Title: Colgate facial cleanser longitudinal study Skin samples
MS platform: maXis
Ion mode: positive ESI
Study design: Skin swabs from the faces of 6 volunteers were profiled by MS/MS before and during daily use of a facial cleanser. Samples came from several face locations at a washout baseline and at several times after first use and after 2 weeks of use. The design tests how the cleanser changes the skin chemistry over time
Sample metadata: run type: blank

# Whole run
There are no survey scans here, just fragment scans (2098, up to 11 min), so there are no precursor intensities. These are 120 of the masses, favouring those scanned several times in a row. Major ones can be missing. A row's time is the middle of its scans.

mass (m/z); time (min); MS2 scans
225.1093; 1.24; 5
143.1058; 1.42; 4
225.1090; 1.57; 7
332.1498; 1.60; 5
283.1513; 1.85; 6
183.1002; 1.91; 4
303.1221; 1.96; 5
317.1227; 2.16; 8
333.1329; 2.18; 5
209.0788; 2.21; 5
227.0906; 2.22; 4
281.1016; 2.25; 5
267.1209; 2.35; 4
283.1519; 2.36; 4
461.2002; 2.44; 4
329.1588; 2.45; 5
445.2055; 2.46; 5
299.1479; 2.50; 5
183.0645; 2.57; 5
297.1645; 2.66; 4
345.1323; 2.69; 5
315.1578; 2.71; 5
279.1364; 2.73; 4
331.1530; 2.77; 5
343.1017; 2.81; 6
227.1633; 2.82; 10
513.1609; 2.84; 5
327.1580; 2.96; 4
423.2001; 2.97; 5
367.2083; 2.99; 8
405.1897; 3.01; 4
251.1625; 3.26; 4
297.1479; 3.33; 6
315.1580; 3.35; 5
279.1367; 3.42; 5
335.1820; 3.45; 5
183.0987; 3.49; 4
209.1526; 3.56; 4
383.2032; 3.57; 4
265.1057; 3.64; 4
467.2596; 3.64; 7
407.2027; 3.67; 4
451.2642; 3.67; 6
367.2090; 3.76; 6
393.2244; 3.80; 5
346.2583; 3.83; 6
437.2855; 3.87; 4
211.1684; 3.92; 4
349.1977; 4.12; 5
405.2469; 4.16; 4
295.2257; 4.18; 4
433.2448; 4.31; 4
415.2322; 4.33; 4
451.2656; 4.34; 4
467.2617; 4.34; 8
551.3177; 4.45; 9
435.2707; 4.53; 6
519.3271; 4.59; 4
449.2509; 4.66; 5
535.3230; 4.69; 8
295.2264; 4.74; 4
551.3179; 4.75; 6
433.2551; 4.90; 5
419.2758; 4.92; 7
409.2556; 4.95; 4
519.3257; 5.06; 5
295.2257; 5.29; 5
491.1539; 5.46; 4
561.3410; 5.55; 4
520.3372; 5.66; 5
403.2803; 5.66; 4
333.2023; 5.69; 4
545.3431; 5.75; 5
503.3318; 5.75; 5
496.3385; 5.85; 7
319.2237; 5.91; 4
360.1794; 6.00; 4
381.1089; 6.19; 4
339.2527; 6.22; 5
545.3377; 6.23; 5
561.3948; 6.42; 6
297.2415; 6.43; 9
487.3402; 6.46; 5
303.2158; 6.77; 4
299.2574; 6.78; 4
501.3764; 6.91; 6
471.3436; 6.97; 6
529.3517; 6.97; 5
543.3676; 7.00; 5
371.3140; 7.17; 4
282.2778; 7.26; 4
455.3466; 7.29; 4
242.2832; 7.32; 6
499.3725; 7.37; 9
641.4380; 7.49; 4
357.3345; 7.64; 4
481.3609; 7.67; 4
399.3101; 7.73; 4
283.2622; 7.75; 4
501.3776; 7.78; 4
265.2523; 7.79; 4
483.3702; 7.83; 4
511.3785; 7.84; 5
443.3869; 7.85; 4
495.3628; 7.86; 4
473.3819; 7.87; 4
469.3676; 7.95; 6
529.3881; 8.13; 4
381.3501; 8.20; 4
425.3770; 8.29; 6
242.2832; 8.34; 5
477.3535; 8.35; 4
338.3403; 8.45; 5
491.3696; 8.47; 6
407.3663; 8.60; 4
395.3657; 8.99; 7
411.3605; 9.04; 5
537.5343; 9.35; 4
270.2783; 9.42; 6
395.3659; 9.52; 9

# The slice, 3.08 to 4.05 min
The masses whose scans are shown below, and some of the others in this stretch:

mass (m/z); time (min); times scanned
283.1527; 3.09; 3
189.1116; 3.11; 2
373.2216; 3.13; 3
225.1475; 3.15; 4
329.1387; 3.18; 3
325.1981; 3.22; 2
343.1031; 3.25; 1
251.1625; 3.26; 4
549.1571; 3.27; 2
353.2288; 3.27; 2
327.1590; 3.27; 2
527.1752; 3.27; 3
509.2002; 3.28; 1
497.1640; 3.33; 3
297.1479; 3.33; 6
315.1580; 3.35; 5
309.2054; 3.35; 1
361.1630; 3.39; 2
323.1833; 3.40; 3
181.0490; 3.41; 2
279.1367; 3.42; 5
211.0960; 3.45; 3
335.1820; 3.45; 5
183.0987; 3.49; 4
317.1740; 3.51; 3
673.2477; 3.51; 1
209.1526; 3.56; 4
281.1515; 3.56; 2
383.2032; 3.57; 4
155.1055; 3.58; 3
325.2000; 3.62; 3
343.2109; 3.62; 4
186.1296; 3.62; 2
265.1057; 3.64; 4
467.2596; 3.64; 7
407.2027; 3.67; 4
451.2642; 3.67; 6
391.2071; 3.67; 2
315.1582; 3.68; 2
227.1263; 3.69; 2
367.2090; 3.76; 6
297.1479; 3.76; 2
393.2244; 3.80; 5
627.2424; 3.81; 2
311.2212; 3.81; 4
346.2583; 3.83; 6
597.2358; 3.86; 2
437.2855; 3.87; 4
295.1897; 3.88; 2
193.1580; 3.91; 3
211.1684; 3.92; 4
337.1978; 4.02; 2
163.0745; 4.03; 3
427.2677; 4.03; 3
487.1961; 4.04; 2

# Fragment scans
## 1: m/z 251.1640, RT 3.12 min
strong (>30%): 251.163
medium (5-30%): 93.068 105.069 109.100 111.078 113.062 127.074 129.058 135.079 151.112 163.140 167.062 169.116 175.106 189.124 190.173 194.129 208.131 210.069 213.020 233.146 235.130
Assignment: Best ion formula, uncertain: C15H23O3+.

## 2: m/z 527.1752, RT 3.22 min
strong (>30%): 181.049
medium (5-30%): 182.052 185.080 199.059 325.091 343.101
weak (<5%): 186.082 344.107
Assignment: [M+H]+ of C24H30O13; a weak lead is COc1cc(C(=O)OCC2OC(Oc3cc(OC)c(OC)c(OC)c3)C(O)C(O)C2O)cc(OC)c1O or something close to it. Confidence 0.53. Class: Tannins.
Fragment ions:
- 181.049 C9H9O4+
- 185.080 C9H13O4+
- 199.059 C9H11O5+
- 325.091 C15H17O8+
- 343.101 C15H19O9+
Structure candidates for C24H30O13 [M+H]+, most likely first:
- COc1cc(C(=O)OCC2OC(Oc3cc(OC)c(OC)c(OC)c3)C(O)C(O)C2O)cc(OC)c1O, p=12%
- COc1cc(OC)c(OC2OC(COC(=O)c3cc(OC)c(O)c(OC)c3)C(O)C(O)C2O)c(OC)c1 (in silico), p=4%
- other, p=84%

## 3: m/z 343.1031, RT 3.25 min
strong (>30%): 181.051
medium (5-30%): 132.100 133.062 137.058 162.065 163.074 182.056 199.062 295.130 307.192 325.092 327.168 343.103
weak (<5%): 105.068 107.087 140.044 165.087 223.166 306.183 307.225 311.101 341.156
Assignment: Best ion formula, uncertain: C15H19O9+. Confidence 0.57.
Fragment ions:
- 163.074 C10H11O2+
- 181.051 C9H9O4+
- 325.092 C15H17O8+ loss of H2O
- 343.103 C15H19O9+ (precursor)

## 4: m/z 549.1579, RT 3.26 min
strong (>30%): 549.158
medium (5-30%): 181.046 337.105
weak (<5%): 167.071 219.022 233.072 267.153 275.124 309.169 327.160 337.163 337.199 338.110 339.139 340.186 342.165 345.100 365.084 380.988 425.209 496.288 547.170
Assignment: Appears at about the same time as scan 2, and together they fit one molecule, C24H30O13, as [M+H]+ there and [M+Na]+ here. That would make the ion C24H30NaO13+.
Fragment ions:
- 167.071 C9H11O3+
- 181.046 C7H10NaO4+
- 275.124 C14H20NaO4+
- 327.160 C20H23O4+
- 337.105 C18H18NaO5+
- 339.139 C15H24NaO7+
- 345.100 C11H21O12+
- 549.158 C24H30NaO13+ (precursor)

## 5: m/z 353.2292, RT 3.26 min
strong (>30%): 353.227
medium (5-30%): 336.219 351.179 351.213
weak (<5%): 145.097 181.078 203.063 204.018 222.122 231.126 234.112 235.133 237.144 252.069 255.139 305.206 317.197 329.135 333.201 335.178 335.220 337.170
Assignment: Mass differences fit H2O to 335.220.

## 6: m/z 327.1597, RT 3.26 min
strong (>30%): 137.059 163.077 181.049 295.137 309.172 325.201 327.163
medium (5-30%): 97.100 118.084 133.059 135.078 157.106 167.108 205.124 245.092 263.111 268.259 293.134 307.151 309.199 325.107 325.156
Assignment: Low-mass fragments fit 97.100 C7H13+.

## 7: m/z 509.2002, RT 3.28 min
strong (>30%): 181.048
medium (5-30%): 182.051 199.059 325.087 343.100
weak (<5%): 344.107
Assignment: C25H33O11+; most likely C25H32O11 as [M+H]+. No structure assigned. Confidence 0.98. Class: Tannins.
Fragment ions:
- 181.048 C9H9O4+
- 199.059 C9H11O5+
- 343.100 C15H19O9+

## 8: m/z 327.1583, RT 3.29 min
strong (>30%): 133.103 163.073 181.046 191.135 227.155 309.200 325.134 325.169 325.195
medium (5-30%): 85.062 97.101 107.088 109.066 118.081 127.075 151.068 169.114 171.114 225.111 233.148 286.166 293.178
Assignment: The ion is C20H23O4+. A better scan would help confirm this. Much of the strong signal is not assigned to this ion.

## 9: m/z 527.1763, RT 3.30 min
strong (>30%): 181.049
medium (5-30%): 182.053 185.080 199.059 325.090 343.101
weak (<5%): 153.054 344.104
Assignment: [M+H]+ of C24H30O13; a weak lead is COc1cc(C(=O)OCC2OC(Oc3cc(OC)c(OC)c(OC)c3)C(O)C(O)C2O)cc(OC)c1O or something close to it. Confidence 0.53. Class: Tannins.
Fragment ions:
- 181.049 C9H9O4+
- 185.080 C9H13O4+
- 199.059 C9H11O5+
- 325.090 C15H17O8+
- 343.101 C15H19O9+
Structure candidates for C24H30O13 [M+H]+, most likely first:
- COc1cc(C(=O)OCC2OC(Oc3cc(OC)c(OC)c(OC)c3)C(O)C(O)C2O)cc(OC)c1O, p=12%
- COc1cc(OC)c(OC2OC(COC(=O)c3cc(OC)c(O)c(OC)c3)C(O)C(O)C2O)c(OC)c1 (in silico), p=4%
- other, p=84%

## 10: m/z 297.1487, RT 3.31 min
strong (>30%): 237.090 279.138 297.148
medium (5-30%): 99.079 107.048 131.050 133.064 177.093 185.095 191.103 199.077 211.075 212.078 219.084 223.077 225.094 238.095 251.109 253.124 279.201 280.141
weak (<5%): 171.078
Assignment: C19H21O3+; most likely C19H20O3 as [M+H]+. No structure assigned. Confidence 0.76.
Fragment ions:
- 99.079 C6H11O+
- 107.048 C7H7O+
- 131.050 C9H7O+
- 133.064 C9H9O+
- 185.095 C13H13O+
- 199.077 C13H11O2+ loss of C6H10O
- 211.075 C14H11O2+ loss of C5H10O
- 223.077 C15H11O2+ loss of C4H10O
- 237.090 C16H13O2+ loss of C3H8O
- 279.138 C19H19O2+ loss of H2O
- 297.148 C19H21O3+ (precursor)
Structure candidates for C19H20O3 [M+H]+, most likely first:
- Oc1ccc2cc1Oc1ccc(cc1)CCC(O)CCC=C2 (in silico), p=11%
- Acerogenin L, O=C1CCCCc2ccc(cc2)Oc2cc(ccc2O)CC1, p=9%
- Oc1ccc2cc1-c1cc(ccc1O)CCC(O)CC=CC2 (in silico), p=3%
- other, p=77%

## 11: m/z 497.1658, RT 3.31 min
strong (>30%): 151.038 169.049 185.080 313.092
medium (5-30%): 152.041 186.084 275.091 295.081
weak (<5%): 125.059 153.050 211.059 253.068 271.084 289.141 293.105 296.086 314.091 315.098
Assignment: [M+H]+ of C23H28O12; a weak lead is COc1cc(C(=O)OCC2OC(Oc3cc(OC)c(OC)c(OC)c3)C(O)C(O)C2O)ccc1O or something close to it. Confidence 0.51. Class: Tannins.
Fragment ions:
- 151.038 C8H7O3+
- 169.049 C8H9O4+
- 185.080 C9H13O4+
- 253.068 C12H13O6+
- 275.091 C15H15O5+
- 289.141 C17H21O4+
- 295.081 C14H15O7+
- 313.092 C14H17O8+

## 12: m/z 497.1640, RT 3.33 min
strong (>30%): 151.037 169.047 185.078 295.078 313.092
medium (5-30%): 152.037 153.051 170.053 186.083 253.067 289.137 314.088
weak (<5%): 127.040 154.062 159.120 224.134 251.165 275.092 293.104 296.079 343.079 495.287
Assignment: The ion is C23H29O12+. A better scan would help confirm this. Much of the strong signal is not assigned to this ion.

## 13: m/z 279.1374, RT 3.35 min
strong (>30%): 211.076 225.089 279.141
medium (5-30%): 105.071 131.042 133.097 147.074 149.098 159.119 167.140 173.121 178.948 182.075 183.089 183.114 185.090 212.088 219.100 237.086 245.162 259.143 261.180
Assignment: Mass differences fit C5H8 to 211.076.

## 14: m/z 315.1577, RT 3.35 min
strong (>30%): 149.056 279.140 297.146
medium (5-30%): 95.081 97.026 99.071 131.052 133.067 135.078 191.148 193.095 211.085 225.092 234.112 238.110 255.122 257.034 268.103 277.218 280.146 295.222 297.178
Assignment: C19H23O4+; most likely C19H22O4 as [M+H]+. No structure assigned. Much of the strong signal is not assigned to this ion.

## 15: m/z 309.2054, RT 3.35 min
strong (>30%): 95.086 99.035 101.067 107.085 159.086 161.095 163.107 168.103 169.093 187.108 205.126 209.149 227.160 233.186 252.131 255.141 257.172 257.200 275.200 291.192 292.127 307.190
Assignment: Best ion formula, uncertain: C18H29O4+. Much of the strong signal is not assigned to this ion.

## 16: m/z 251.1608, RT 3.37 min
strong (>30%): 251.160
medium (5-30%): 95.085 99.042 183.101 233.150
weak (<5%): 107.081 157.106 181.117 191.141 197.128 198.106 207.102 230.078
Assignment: Mass differences fit H2O to 233.150, 3 H2O to 197.128, C2H4O2 to 191.141. Candidate ion formulas, none certain: C10H23N2O5+, score 0.58. Top candidate: [M+H]+ of C10H22N2O5. Under C10H23N2O5+: fragment formulas: 233.150 C10H21N2O4+, 197.128 C10H17N2O2+, 181.117 C6H17N2O4+, 107.081 C3H11N2O2+, 95.085 C7H11+.

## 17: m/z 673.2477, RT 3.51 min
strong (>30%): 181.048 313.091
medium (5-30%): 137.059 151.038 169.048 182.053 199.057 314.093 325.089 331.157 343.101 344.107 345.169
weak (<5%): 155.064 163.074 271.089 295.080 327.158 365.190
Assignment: The ion is C34H41O14+. Confidence 0.97.
Fragment ions:
- 137.059 C8H9O2+
- 151.038 C8H7O3+
- 169.048 C8H9O4+
- 181.048 C9H9O4+
- 313.091 C14H17O8+
- 325.089 C15H17O8+
- 331.157 C12H27O10+
- 343.101 C15H19O9+
- 345.169 C20H25O5+

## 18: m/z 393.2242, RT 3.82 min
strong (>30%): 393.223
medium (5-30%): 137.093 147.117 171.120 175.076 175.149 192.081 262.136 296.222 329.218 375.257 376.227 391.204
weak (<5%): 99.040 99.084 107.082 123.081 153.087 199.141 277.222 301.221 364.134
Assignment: Best ion formula, uncertain: C20H34NaO6+.

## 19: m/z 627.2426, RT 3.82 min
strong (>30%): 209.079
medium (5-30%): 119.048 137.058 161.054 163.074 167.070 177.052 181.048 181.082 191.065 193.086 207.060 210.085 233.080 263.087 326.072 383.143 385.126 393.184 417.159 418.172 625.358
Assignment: Best ion formula, uncertain: C33H39O12+. A better scan would help confirm this. Confidence 0.80.
Fragment ions:
- 119.048 C8H7O+
- 137.058 C8H9O2+
- 167.070 C9H11O3+
- 181.048 C9H9O4+
- 193.086 C11H13O3+
- 209.079 C11H13O4+
- 233.080 C13H13O4+
- 263.087 C21H11+
- 385.126 C21H21O7+

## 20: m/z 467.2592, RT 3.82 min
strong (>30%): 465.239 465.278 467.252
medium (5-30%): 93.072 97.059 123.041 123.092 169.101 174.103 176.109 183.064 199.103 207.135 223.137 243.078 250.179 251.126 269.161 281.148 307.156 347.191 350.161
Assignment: Low-mass fragments fit 169.101 C13H13+, 123.092 C7H11N2+.

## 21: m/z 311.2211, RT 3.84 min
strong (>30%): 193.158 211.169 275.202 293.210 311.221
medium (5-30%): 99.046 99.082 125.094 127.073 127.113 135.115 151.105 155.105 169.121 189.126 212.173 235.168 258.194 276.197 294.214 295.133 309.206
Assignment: C18H31O4+; most likely C18H30O4 as [M+H]+. No structure assigned. Confidence 0.80.
Fragment ions:
- 169.121 C10H17O2+
- 193.158 C13H21O+
- 211.169 C13H23O2+
- 235.168 C15H23O2+ loss of C3H8O2
- 275.202 C18H27O2+ loss of 2 H2O
- 293.210 C18H29O3+ loss of H2O
- 311.221 C18H31O4+ (precursor)

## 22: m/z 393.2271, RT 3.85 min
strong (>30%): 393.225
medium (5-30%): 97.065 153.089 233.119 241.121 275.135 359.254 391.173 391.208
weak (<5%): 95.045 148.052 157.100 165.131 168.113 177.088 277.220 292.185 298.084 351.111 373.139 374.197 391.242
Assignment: Best ion formula, uncertain: C20H34NaO6+. A better scan would help confirm this.

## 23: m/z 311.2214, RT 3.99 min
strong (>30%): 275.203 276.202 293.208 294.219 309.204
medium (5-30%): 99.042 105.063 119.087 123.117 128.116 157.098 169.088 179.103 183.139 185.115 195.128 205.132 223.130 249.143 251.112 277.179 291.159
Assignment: The ion is C18H31O4+. A better scan would help confirm this. Much of the strong signal is not assigned to this ion.

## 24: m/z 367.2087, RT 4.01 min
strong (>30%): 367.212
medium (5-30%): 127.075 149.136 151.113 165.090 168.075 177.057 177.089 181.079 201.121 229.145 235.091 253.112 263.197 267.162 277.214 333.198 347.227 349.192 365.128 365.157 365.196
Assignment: Best ion formula, uncertain: C20H31O6+. A better scan would help confirm this.

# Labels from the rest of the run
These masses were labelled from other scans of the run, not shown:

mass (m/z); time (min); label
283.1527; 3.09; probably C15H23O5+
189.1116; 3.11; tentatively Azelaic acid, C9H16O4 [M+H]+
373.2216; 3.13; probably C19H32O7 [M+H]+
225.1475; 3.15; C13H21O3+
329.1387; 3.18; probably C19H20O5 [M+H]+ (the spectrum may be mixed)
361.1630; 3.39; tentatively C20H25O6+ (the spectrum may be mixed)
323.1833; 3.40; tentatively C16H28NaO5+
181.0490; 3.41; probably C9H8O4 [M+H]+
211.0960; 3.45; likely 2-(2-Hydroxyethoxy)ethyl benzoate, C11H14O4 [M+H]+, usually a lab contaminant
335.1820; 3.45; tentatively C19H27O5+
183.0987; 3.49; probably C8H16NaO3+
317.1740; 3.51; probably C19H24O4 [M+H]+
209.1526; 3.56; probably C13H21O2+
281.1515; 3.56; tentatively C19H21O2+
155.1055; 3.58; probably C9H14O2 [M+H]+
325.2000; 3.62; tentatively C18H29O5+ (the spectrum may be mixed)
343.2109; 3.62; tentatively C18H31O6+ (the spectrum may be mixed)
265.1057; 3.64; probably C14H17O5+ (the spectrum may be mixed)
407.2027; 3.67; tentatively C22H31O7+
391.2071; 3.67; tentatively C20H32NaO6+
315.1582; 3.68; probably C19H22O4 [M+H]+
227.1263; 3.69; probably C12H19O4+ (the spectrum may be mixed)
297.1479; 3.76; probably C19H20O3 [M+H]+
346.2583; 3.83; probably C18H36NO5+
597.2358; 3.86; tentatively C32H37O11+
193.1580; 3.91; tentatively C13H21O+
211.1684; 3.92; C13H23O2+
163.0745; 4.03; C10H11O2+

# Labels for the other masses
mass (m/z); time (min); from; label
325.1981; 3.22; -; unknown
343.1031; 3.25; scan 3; tentatively C15H19O9+
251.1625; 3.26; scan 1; tentatively C15H23O3+
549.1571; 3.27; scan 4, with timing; probably [M+Na]+ of the molecule that gives 527.1752 (C24H30O13)
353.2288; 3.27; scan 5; unknown
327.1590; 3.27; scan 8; probably C20H23O4+ (the spectrum may be mixed)
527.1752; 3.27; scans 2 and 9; tentatively COc1cc(C(=O)OCC2OC(Oc3cc(OC)c(OC)c(OC)c3)C(O)C(O)C2O)cc(OC)c1O or an isomer, C24H30O13 [M+H]+
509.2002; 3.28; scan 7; probably C25H32O11 [M+H]+
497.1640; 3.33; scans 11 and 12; tentatively COc1cc(C(=O)OCC2OC(Oc3cc(OC)c(OC)c(OC)c3)C(O)C(O)C2O)ccc1O or an isomer, C23H28O12 [M+H]+
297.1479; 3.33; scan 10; probably C19H20O3 [M+H]+
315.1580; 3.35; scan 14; probably C19H22O4 [M+H]+ (the spectrum may be mixed)
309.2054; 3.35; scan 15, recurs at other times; tentatively C18H29O4+ (the spectrum may be mixed) (perhaps background, or a peak's tail)
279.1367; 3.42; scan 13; unknown
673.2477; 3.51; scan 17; C34H41O14+
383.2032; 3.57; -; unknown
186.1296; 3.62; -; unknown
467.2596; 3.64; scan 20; unknown
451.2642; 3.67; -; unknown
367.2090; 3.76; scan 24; tentatively C20H31O6+
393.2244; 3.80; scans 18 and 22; tentatively C20H34NaO6+
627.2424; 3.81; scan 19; tentatively C33H39O12+
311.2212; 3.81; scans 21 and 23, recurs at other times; probably C18H30O4 [M+H]+ (perhaps background, or a peak's tail)
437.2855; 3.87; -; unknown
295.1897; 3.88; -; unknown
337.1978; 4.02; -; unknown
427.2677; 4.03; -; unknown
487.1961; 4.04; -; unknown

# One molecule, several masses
- At 3.27 min, 2 masses probably come from one molecule, tentatively COc1cc(C(=O)OCC2OC(Oc3cc(OC)c(OC)c(OC)c3)C(O)C(O)C2O)cc(OC)c1O or an isomer (C24H30O13): 527.1752 [M+H]+ and 549.1571 [M+Na]+.